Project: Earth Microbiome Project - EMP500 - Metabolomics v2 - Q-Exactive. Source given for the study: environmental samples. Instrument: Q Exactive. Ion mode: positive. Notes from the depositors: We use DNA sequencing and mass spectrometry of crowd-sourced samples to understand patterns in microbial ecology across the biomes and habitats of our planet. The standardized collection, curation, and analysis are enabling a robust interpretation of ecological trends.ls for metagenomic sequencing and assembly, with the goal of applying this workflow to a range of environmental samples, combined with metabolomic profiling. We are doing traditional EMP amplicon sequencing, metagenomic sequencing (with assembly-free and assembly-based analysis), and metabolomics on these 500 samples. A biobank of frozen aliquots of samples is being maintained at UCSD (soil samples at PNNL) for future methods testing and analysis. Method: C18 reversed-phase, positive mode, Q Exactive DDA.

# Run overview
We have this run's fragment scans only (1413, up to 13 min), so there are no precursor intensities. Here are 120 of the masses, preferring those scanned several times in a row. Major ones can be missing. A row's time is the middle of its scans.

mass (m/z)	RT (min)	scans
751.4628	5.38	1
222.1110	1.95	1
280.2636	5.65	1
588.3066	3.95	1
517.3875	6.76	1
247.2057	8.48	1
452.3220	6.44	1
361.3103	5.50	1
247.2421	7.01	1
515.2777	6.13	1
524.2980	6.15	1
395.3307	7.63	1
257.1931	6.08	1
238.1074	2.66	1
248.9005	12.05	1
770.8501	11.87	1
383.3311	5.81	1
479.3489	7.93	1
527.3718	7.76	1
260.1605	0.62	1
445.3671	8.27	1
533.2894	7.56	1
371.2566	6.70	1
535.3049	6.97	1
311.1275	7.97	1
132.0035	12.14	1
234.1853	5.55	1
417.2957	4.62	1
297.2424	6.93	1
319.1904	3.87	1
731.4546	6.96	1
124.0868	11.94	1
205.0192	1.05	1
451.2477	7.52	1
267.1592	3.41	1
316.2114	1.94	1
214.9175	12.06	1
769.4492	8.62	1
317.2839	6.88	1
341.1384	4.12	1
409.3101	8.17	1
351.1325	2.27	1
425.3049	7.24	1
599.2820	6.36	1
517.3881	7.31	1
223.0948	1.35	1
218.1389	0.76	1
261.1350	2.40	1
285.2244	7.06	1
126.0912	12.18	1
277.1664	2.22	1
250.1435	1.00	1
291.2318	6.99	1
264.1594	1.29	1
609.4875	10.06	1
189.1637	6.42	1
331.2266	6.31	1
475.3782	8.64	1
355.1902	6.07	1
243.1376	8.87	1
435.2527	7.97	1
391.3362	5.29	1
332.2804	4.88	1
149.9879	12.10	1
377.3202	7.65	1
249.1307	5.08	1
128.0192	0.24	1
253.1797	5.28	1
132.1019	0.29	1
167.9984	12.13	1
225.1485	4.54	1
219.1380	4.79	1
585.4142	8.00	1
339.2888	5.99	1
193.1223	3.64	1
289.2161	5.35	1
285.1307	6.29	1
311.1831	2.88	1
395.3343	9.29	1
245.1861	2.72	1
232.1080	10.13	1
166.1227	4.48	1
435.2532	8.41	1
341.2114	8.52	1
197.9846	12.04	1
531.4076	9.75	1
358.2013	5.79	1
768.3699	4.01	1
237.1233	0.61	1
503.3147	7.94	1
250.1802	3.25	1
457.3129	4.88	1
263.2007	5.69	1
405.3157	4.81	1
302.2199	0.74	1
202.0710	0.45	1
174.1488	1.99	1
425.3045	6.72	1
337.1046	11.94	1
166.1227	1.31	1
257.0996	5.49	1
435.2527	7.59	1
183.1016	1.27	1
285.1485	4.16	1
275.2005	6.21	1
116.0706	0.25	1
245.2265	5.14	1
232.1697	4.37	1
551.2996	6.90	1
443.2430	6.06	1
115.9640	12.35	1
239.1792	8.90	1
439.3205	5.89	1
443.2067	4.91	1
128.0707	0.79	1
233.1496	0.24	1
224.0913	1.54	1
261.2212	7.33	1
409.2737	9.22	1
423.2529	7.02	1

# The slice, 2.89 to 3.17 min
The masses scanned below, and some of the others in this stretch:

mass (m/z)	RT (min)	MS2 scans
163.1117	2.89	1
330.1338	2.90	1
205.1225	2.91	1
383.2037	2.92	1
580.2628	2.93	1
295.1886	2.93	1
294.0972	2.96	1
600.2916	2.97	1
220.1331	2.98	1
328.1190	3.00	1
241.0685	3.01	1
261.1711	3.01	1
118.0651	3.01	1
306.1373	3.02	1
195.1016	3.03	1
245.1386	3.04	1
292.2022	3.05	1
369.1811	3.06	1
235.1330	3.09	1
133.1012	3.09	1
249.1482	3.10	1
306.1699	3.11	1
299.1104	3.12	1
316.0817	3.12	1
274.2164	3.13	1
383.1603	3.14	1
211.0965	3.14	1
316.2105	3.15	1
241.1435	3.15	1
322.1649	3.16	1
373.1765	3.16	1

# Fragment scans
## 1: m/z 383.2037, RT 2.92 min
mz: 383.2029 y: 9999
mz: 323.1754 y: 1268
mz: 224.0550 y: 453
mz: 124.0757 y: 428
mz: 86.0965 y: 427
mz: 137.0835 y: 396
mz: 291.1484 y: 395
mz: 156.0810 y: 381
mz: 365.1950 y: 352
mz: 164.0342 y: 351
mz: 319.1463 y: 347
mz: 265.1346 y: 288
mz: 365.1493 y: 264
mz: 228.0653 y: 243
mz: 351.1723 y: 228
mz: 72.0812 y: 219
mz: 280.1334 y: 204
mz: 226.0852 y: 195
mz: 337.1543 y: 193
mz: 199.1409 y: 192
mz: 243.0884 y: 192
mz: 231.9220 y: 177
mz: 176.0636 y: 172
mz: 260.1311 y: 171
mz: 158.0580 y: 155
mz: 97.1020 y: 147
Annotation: Fragments with one fitting formula: 156.0810 C11H10N+, 124.0757 C7H10NO+, 86.0965 C5H12N+, 72.0812 C4H10N+. No formula scored well. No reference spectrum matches.

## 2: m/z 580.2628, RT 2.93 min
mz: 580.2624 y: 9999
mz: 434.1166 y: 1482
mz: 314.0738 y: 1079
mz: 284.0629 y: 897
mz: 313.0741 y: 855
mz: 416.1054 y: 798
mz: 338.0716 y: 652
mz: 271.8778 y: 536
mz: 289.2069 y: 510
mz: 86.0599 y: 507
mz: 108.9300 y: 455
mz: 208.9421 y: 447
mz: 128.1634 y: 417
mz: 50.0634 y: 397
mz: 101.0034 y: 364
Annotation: Ion C29H39N3NaO8+, likely [M+Na]+ of C29H39N3O8; structure open. This ion alone may not settle the call. Estimated probability 0.86.
Assigned peaks: 86.0599 C4H8NO+ | 314.0738 C13H13N3NaO5+ | 338.0716 C12H15N2NaO8+• | 416.1054 C17H19N3NaO8+ | 580.2624 precursor

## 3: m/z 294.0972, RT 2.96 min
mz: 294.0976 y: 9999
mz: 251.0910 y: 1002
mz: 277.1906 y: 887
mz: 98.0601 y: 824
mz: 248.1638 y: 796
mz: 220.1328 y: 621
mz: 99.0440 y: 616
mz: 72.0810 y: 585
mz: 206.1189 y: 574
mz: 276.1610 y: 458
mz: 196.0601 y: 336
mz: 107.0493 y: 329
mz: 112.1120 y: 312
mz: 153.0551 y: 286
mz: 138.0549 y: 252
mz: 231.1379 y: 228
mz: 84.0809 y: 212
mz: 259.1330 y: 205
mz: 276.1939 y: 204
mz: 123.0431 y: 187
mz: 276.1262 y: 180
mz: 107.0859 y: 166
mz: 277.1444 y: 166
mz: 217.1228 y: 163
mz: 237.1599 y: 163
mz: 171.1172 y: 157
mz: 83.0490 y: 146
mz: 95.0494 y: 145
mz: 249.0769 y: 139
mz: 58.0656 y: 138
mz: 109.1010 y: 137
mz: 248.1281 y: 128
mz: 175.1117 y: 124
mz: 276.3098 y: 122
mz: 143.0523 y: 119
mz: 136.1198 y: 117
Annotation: Ion formula probably C14H16NO6+. Estimated probability 0.55.
Assigned peaks: 58.0656 C3H8N+ | 72.0810 C4H10N+ | 83.0490 C5H7O+ | 84.0809 C5H10N+ | 95.0494 C6H7O+ | 98.0601 C5H8NO+ | 99.0440 C5H7O2+ | 107.0493 C7H7O+ | 107.0859 C8H11+ | 109.1010 C8H13+ | 123.0431 C7H7O2+ | 138.0549 C7H8NO2+ | 153.0551 C8H9O3+ | 175.1117 C12H15O+ | 196.0601 C9H10NO4+ loss of C5H6O2 | 251.0910 C13H15O5+ loss of HNCO | 294.0976 precursor

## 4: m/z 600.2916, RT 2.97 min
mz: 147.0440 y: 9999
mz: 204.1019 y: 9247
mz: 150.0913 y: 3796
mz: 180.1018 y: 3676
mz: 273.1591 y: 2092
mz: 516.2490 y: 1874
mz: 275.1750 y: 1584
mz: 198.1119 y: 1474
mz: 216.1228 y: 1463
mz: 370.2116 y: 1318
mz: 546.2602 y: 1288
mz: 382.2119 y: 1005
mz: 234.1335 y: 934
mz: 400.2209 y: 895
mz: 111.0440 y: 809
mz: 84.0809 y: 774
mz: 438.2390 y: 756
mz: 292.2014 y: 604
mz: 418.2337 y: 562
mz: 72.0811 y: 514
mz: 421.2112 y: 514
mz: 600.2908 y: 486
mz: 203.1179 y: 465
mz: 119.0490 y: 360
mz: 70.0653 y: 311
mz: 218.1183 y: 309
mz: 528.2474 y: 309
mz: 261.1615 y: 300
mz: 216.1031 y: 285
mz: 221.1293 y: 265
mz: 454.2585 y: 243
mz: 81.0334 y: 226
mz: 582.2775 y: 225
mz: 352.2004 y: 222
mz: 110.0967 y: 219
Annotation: Ion C31H42N3O9+, likely [M+H]+ of C31H41N3O9; structure open. Estimated probability 0.96.
Assigned peaks: 72.0811 C4H10N+ | 84.0809 C5H10N+ | 111.0440 C6H7O2+ | 147.0440 C9H7O2+ | 150.0913 C9H12NO+ | 180.1018 C10H14NO2+ | 198.1119 C10H16NO3+ | 203.1179 C12H15N2O+ | 204.1019 C12H14NO2+ | 216.1228 C10H18NO4+ | 234.1335 C10H20NO5+ | 273.1591 C16H21N2O2+ | 275.1750 C16H23N2O2+ | 292.2014 C16H26N3O2+ | 370.2116 C21H28N3O3+ | 382.2119 C22H28N3O3+ | 418.2337 C22H32N3O5+ | 421.2112 C25H29N2O4+ | 438.2390 C25H32N3O4+ | 516.2490 C30H34N3O5+ | 546.2602 C31H36N3O6+ loss of 3 H2O | 600.2908 precursor
Possible structures for C31H41N3O9 [M+H]+ (probability): O=C(C=Cc1ccc(O)cc1)NCCCN(CCCCNCC(=O)C(O)C(O)C(O)CO)C(=O)C=Cc1ccc(O)cc1 (in silico), p=14% | none of these, p=86%

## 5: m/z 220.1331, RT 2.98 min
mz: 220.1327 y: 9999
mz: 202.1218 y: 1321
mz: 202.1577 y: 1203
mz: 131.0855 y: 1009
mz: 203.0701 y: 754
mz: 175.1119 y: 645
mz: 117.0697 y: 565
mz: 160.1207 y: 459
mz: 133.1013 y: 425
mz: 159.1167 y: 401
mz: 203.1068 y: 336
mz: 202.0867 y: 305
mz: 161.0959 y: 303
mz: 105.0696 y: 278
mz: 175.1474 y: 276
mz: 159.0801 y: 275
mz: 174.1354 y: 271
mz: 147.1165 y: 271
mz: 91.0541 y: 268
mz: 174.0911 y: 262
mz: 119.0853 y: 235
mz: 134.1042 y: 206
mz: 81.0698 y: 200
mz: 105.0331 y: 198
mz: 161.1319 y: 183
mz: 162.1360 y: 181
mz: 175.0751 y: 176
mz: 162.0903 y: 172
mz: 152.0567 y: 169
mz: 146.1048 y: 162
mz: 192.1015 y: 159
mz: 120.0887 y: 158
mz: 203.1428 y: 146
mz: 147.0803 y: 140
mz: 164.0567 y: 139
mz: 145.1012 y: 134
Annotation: The ion is C13H18NO2+. Estimated probability 0.94.
Assigned peaks: 81.0698 C6H9+ | 91.0541 C7H7+ | 105.0331 C7H5O+ | 105.0696 C8H9+ | 117.0697 C9H9+ | 119.0853 C9H11+ | 131.0855 C10H11+ loss of C3H7NO2 | 147.0803 C10H11O+ loss of C3H7NO | 159.0801 C11H11O+ loss of C2H7NO | 161.0959 C11H13O+ loss of C2H5NO | 161.1319 C12H17+ loss of CHNO2 | 174.0911 C11H12NO+ loss of C2H6O | 175.0751 C11H11O2+ loss of C2H7N | 175.1119 C12H15O+ loss of CH3NO | 192.1015 C11H14NO2+ loss of C2H4 | 202.1218 C13H16NO+ loss of H2O | 203.1068 C13H15O2+ loss of NH3 | 220.1327 precursor

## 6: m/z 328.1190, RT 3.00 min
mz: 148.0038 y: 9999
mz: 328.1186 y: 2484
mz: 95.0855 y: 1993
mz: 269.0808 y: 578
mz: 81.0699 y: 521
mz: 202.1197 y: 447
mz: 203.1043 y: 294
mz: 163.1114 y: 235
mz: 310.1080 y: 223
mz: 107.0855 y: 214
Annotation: Ion C13H23NNaO5S+, likely [M+Na]+ of C13H23NO5S; structure open. Estimated probability 0.98.
Assigned peaks: 81.0699 C6H9+ | 95.0855 C7H11+ | 202.1197 C11H17NNaO+ | 269.0808 C11H18NaO4S+ loss of C2H5NO | 328.1186 precursor

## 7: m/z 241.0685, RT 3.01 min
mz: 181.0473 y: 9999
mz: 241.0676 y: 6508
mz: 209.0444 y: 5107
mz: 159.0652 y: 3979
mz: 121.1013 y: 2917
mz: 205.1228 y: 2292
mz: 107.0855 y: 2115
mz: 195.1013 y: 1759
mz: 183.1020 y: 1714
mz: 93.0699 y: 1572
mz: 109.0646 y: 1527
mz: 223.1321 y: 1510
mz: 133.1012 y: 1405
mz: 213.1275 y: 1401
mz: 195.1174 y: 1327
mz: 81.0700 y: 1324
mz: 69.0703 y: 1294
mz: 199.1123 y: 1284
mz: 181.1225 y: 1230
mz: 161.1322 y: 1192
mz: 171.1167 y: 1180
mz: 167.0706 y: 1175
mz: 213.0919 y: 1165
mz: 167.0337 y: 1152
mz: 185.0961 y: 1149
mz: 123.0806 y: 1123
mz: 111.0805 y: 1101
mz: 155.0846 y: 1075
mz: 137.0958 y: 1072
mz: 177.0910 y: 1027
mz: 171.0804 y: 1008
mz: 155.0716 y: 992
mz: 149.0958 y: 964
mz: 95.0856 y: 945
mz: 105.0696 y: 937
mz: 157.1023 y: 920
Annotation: Ion formula probably C9H14NaO6+. Estimated probability 0.66.
Assigned peaks: 69.0703 C5H9+ | 81.0700 C6H9+ | 93.0699 C7H9+ | 95.0856 C7H11+ | 105.0696 C8H9+ | 109.0646 C7H9O+ | 111.0805 C7H11O+ | 123.0806 C8H11O+ | 159.0652 C7H11O4+ loss of C2H3NaO2 | 167.0337 C8H7O4+ | 167.0706 C9H11O3+ | 181.0473 C7H10NaO4+ loss of C2H4O2 | 241.0676 precursor

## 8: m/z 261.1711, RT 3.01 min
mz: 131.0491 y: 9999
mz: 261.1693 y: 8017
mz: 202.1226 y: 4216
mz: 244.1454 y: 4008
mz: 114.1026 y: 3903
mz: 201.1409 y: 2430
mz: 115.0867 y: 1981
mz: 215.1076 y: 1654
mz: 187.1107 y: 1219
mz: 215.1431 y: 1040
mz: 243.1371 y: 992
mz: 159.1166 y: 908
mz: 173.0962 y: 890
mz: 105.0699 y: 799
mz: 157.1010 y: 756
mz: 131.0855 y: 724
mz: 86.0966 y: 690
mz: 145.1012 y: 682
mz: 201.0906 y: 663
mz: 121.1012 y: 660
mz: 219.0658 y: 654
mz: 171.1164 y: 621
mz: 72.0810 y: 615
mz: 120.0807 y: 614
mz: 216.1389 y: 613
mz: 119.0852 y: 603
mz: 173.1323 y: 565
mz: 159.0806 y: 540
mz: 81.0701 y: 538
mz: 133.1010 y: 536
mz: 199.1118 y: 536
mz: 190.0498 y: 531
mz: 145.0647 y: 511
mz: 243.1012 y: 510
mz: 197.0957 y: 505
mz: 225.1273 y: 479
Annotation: Neutral losses: NH3 to 244.1454. Fragments with one fitting formula: 120.0807 C8H10N+, 115.0867 C5H11N2O+, 114.1026 C5H12N3+, 86.0966 C5H12N+, 81.0701 C6H9+, 72.0810 C4H10N+. No formula scored well. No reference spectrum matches.

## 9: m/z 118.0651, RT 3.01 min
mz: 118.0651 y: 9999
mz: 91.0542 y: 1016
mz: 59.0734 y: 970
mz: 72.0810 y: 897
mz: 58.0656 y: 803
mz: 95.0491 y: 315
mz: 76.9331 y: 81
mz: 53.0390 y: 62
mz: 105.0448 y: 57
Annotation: The ion is C8H8N+.

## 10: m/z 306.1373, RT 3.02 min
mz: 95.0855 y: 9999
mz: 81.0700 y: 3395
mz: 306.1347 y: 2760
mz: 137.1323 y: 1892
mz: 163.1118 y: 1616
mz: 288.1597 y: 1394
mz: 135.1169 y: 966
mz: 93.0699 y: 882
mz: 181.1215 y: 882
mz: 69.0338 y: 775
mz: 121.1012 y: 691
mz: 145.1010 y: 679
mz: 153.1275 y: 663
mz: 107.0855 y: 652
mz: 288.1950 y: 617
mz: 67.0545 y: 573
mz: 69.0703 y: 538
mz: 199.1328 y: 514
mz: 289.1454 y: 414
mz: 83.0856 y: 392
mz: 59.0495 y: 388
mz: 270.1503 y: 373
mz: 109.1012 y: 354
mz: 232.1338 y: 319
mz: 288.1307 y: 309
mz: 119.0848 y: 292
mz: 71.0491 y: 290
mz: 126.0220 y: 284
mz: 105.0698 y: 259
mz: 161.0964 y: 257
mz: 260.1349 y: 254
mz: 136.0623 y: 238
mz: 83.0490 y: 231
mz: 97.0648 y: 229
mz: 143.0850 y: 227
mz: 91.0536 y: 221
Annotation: Comes out with scan 6, and together they fit one molecule, C13H23NO5S, as [M+Na]+ there and [M+H]+ here. So this ion is probably C13H24NO5S+.
Assigned peaks: 67.0545 C5H7+ | 69.0338 C4H5O+ | 69.0703 C5H9+ | 81.0700 C6H9+ | 93.0699 C7H9+ | 95.0855 C7H11+ | 107.0855 C8H11+ | 137.1323 C10H17+ | 153.1275 C10H17O+ | 163.1118 C11H15O+ | 181.1215 C11H17O2+ | 199.1328 C11H19O3+ | 306.1347 precursor

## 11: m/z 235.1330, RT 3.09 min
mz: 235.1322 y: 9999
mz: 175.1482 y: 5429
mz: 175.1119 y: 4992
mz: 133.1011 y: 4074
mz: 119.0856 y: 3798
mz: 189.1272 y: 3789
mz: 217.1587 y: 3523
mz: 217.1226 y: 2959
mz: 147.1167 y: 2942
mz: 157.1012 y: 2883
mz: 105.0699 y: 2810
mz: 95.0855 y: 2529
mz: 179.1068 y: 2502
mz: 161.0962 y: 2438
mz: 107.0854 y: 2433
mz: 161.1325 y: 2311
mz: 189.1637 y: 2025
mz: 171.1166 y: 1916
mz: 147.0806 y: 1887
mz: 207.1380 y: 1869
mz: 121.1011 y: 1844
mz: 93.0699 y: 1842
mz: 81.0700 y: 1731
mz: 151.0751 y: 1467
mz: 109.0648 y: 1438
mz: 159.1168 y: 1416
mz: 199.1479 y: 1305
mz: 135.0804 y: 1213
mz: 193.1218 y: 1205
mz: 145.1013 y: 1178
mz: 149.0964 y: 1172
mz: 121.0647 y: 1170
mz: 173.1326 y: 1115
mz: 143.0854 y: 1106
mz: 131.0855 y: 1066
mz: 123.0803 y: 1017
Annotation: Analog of Eremofortin B (C=C(C)C1CC2(C)C(=CC1=O)C1OC1C(O)C2C); mass difference -14.0157, -CH2. That gives C14H18O3 ([M+H]+). The link is tentative.
Assigned peaks: 81.0700 C6H9+ | 93.0699 C7H9+ | 95.0855 C7H11+ | 105.0699 C8H9+ | 107.0854 C8H11+ | 109.0648 C7H9O+ | 119.0856 C9H11+ | 121.0647 C8H9O+ | 123.0803 C8H11O+ | 131.0855 C10H11+ | 135.0804 C9H11O+ | 143.0854 C11H11+ loss of C3H8O3 | 147.0806 C10H11O+ loss of C4H8O2 | 149.0964 C10H13O+ loss of C4H6O2 | 151.0751 C9H11O2+ loss of C5H8O | 157.1012 C12H13+ loss of C2H6O3 | 161.0962 C11H13O+ loss of C3H6O2 | 161.1325 C12H17+ loss of C2H2O3 | 171.1166 C13H15+ loss of CH2O2 + H2O | 173.1326 C13H17+ loss of CH2O3 | 175.1119 C12H15O+ loss of C2H4O2 | 179.1068 C11H15O2+ loss of C3H4O | 189.1272 C13H17O+ loss of CH2O2 | 207.1380 C13H19O2+ loss of CO | 217.1226 C14H17O2+ loss of H2O | 235.1322 precursor

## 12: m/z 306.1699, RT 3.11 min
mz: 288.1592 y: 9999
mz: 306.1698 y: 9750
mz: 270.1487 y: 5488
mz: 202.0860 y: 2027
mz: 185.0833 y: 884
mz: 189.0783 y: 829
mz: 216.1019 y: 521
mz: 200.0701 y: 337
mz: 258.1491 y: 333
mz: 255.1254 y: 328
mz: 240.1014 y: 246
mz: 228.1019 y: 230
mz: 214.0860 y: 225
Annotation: Ion C17H24NO4+, likely [M+H]+ of C17H23NO4; structure open. Estimated probability 0.97.
Assigned peaks: 202.0860 C12H12NO2+ | 216.1019 C13H14NO2+ loss of C4H10O2 | 270.1487 C17H20NO2+ loss of 2 H2O | 288.1592 C17H22NO3+ loss of H2O | 306.1698 precursor

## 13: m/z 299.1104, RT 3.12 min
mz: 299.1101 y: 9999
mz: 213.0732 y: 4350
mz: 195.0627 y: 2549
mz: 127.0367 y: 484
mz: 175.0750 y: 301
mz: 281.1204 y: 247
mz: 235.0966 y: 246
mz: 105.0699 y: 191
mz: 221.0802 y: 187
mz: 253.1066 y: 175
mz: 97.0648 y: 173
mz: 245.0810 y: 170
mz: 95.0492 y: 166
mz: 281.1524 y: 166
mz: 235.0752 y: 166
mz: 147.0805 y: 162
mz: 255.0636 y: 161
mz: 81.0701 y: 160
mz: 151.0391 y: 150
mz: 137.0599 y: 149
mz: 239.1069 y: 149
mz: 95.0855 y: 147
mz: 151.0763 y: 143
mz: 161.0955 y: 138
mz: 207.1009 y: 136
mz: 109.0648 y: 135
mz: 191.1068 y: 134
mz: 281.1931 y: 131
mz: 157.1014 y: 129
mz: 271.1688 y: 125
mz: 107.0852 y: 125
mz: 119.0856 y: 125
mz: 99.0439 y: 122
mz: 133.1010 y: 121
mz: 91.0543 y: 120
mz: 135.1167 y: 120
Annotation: Ion C12H20NaO7+, likely [M+Na]+ of C12H20O7; structure open. Estimated probability 0.95.
Assigned peaks: 105.0699 C8H9+ | 127.0367 C4H8NaO3+ | 175.0750 C11H11O2+ | 195.0627 C8H12NaO4+ | 213.0732 C8H14NaO5+ loss of C4H6O2 | 221.0802 C12H13O4+ | 299.1101 precursor
Possible structures for C12H20O7 [M+Na]+ (probability): 3R-[3R-(3R-Hydroxybutyryloxy)-butyryloxy)buteric acid, CC(O)CC(=O)OC(C)CC(=O)OC(C)CC(=O)O, p=49% | none of these, p=51%

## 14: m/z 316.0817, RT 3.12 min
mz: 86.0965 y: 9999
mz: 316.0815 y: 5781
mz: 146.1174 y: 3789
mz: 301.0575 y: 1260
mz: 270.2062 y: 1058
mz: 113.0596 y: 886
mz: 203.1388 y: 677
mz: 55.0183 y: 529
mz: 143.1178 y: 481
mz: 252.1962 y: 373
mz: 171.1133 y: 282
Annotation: Ion formula probably C16H14NO6+. This ion alone may not settle the call.

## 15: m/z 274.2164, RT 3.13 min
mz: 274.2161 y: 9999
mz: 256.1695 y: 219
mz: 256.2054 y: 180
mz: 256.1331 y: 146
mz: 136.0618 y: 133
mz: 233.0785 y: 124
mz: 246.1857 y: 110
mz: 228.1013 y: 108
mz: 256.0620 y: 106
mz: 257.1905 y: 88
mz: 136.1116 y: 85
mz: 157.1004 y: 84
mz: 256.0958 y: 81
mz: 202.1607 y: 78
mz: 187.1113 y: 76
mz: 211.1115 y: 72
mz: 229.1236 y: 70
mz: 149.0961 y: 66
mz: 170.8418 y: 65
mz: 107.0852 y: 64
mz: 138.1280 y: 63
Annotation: Ion formula probably C18H28NO+.

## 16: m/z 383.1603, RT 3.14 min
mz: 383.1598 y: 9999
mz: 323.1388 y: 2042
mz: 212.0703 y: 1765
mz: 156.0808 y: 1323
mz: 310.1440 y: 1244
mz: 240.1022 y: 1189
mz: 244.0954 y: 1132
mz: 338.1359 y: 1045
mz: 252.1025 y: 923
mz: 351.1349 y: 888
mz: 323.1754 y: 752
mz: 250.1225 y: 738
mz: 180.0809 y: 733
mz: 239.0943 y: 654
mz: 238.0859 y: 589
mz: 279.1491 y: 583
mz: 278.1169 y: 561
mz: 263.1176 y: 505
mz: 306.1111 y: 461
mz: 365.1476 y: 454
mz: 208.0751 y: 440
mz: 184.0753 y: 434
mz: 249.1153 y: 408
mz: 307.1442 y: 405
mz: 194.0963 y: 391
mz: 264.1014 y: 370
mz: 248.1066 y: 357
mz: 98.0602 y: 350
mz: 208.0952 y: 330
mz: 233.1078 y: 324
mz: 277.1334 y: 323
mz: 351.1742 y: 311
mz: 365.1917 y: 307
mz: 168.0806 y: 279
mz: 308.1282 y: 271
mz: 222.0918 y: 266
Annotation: Ion C21H23N2O5+, likely [M+H]+ of C21H22N2O5; structure open. Estimated probability 0.72.
Assigned peaks: 98.0602 C5H8NO+ | 156.0808 C11H10N+ | 168.0806 C12H10N+ | 180.0809 C13H10N+ | 184.0753 C12H10NO+ | 194.0963 C14H12N+ | 208.0751 C14H10NO+ | 212.0703 C13H10NO2+ | 222.0918 C15H12NO+ | 233.1078 C16H13N2+ | 238.0859 C15H12NO2+ | 239.0943 C15H13NO2+• | 240.1022 C15H14NO2+ | 248.1066 C17H14NO+ | 249.1153 C17H15NO+• | 250.1225 C17H16NO+ | 252.1025 C16H14NO2+ | 263.1176 C17H15N2O+ | 264.1014 C17H14NO2+ | 277.1334 C18H17N2O+ | 278.1169 C18H16NO2+ | 279.1491 C18H19N2O+ | 307.1442 C19H19N2O2+ loss of C2H4O3 | 308.1282 C19H18NO3+ loss of C2H5NO2 | 310.1440 C19H20NO3+ loss of C2H3NO2 | 323.1388 C19H19N2O3+ loss of C2H4O2 | 351.1349 C20H19N2O4+ loss of CH4O | 383.1598 precursor

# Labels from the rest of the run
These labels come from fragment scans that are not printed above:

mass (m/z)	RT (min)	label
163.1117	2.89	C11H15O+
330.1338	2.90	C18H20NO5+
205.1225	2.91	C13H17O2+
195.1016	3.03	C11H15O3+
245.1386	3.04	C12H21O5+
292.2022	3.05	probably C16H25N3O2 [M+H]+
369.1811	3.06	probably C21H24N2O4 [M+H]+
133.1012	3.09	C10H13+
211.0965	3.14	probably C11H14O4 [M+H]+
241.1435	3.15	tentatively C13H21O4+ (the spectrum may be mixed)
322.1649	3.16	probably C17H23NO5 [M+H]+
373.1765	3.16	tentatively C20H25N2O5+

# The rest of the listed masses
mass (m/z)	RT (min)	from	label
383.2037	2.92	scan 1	unassigned
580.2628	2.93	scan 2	probably C29H39N3O8 [M+Na]+
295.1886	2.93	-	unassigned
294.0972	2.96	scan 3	tentatively C14H16NO6+
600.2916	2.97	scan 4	probably C31H41N3O9 [M+H]+
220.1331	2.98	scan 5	C13H18NO2+
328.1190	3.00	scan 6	probably C13H23NO5S [M+Na]+
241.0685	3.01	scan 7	tentatively C9H14NaO6+
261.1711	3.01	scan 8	unassigned
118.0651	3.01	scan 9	probably C8H8N+
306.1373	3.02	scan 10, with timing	probably [M+H]+ of the molecule that gives 328.1190 (C13H23NO5S)
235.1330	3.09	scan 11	probably C14H18O3 [M+H]+
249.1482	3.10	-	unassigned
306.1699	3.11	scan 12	probably C17H23NO4 [M+H]+
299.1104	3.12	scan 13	probably C12H20O7 [M+Na]+
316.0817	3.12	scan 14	tentatively C16H14NO6+
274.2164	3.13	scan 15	tentatively C18H28NO+
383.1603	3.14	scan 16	probably C21H22N2O5 [M+H]+
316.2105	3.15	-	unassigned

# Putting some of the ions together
- At 3.00 min, 2 masses probably come from one molecule, C13H23NO5S: 328.1190 [M+Na]+ and 306.1373 [M+H]+.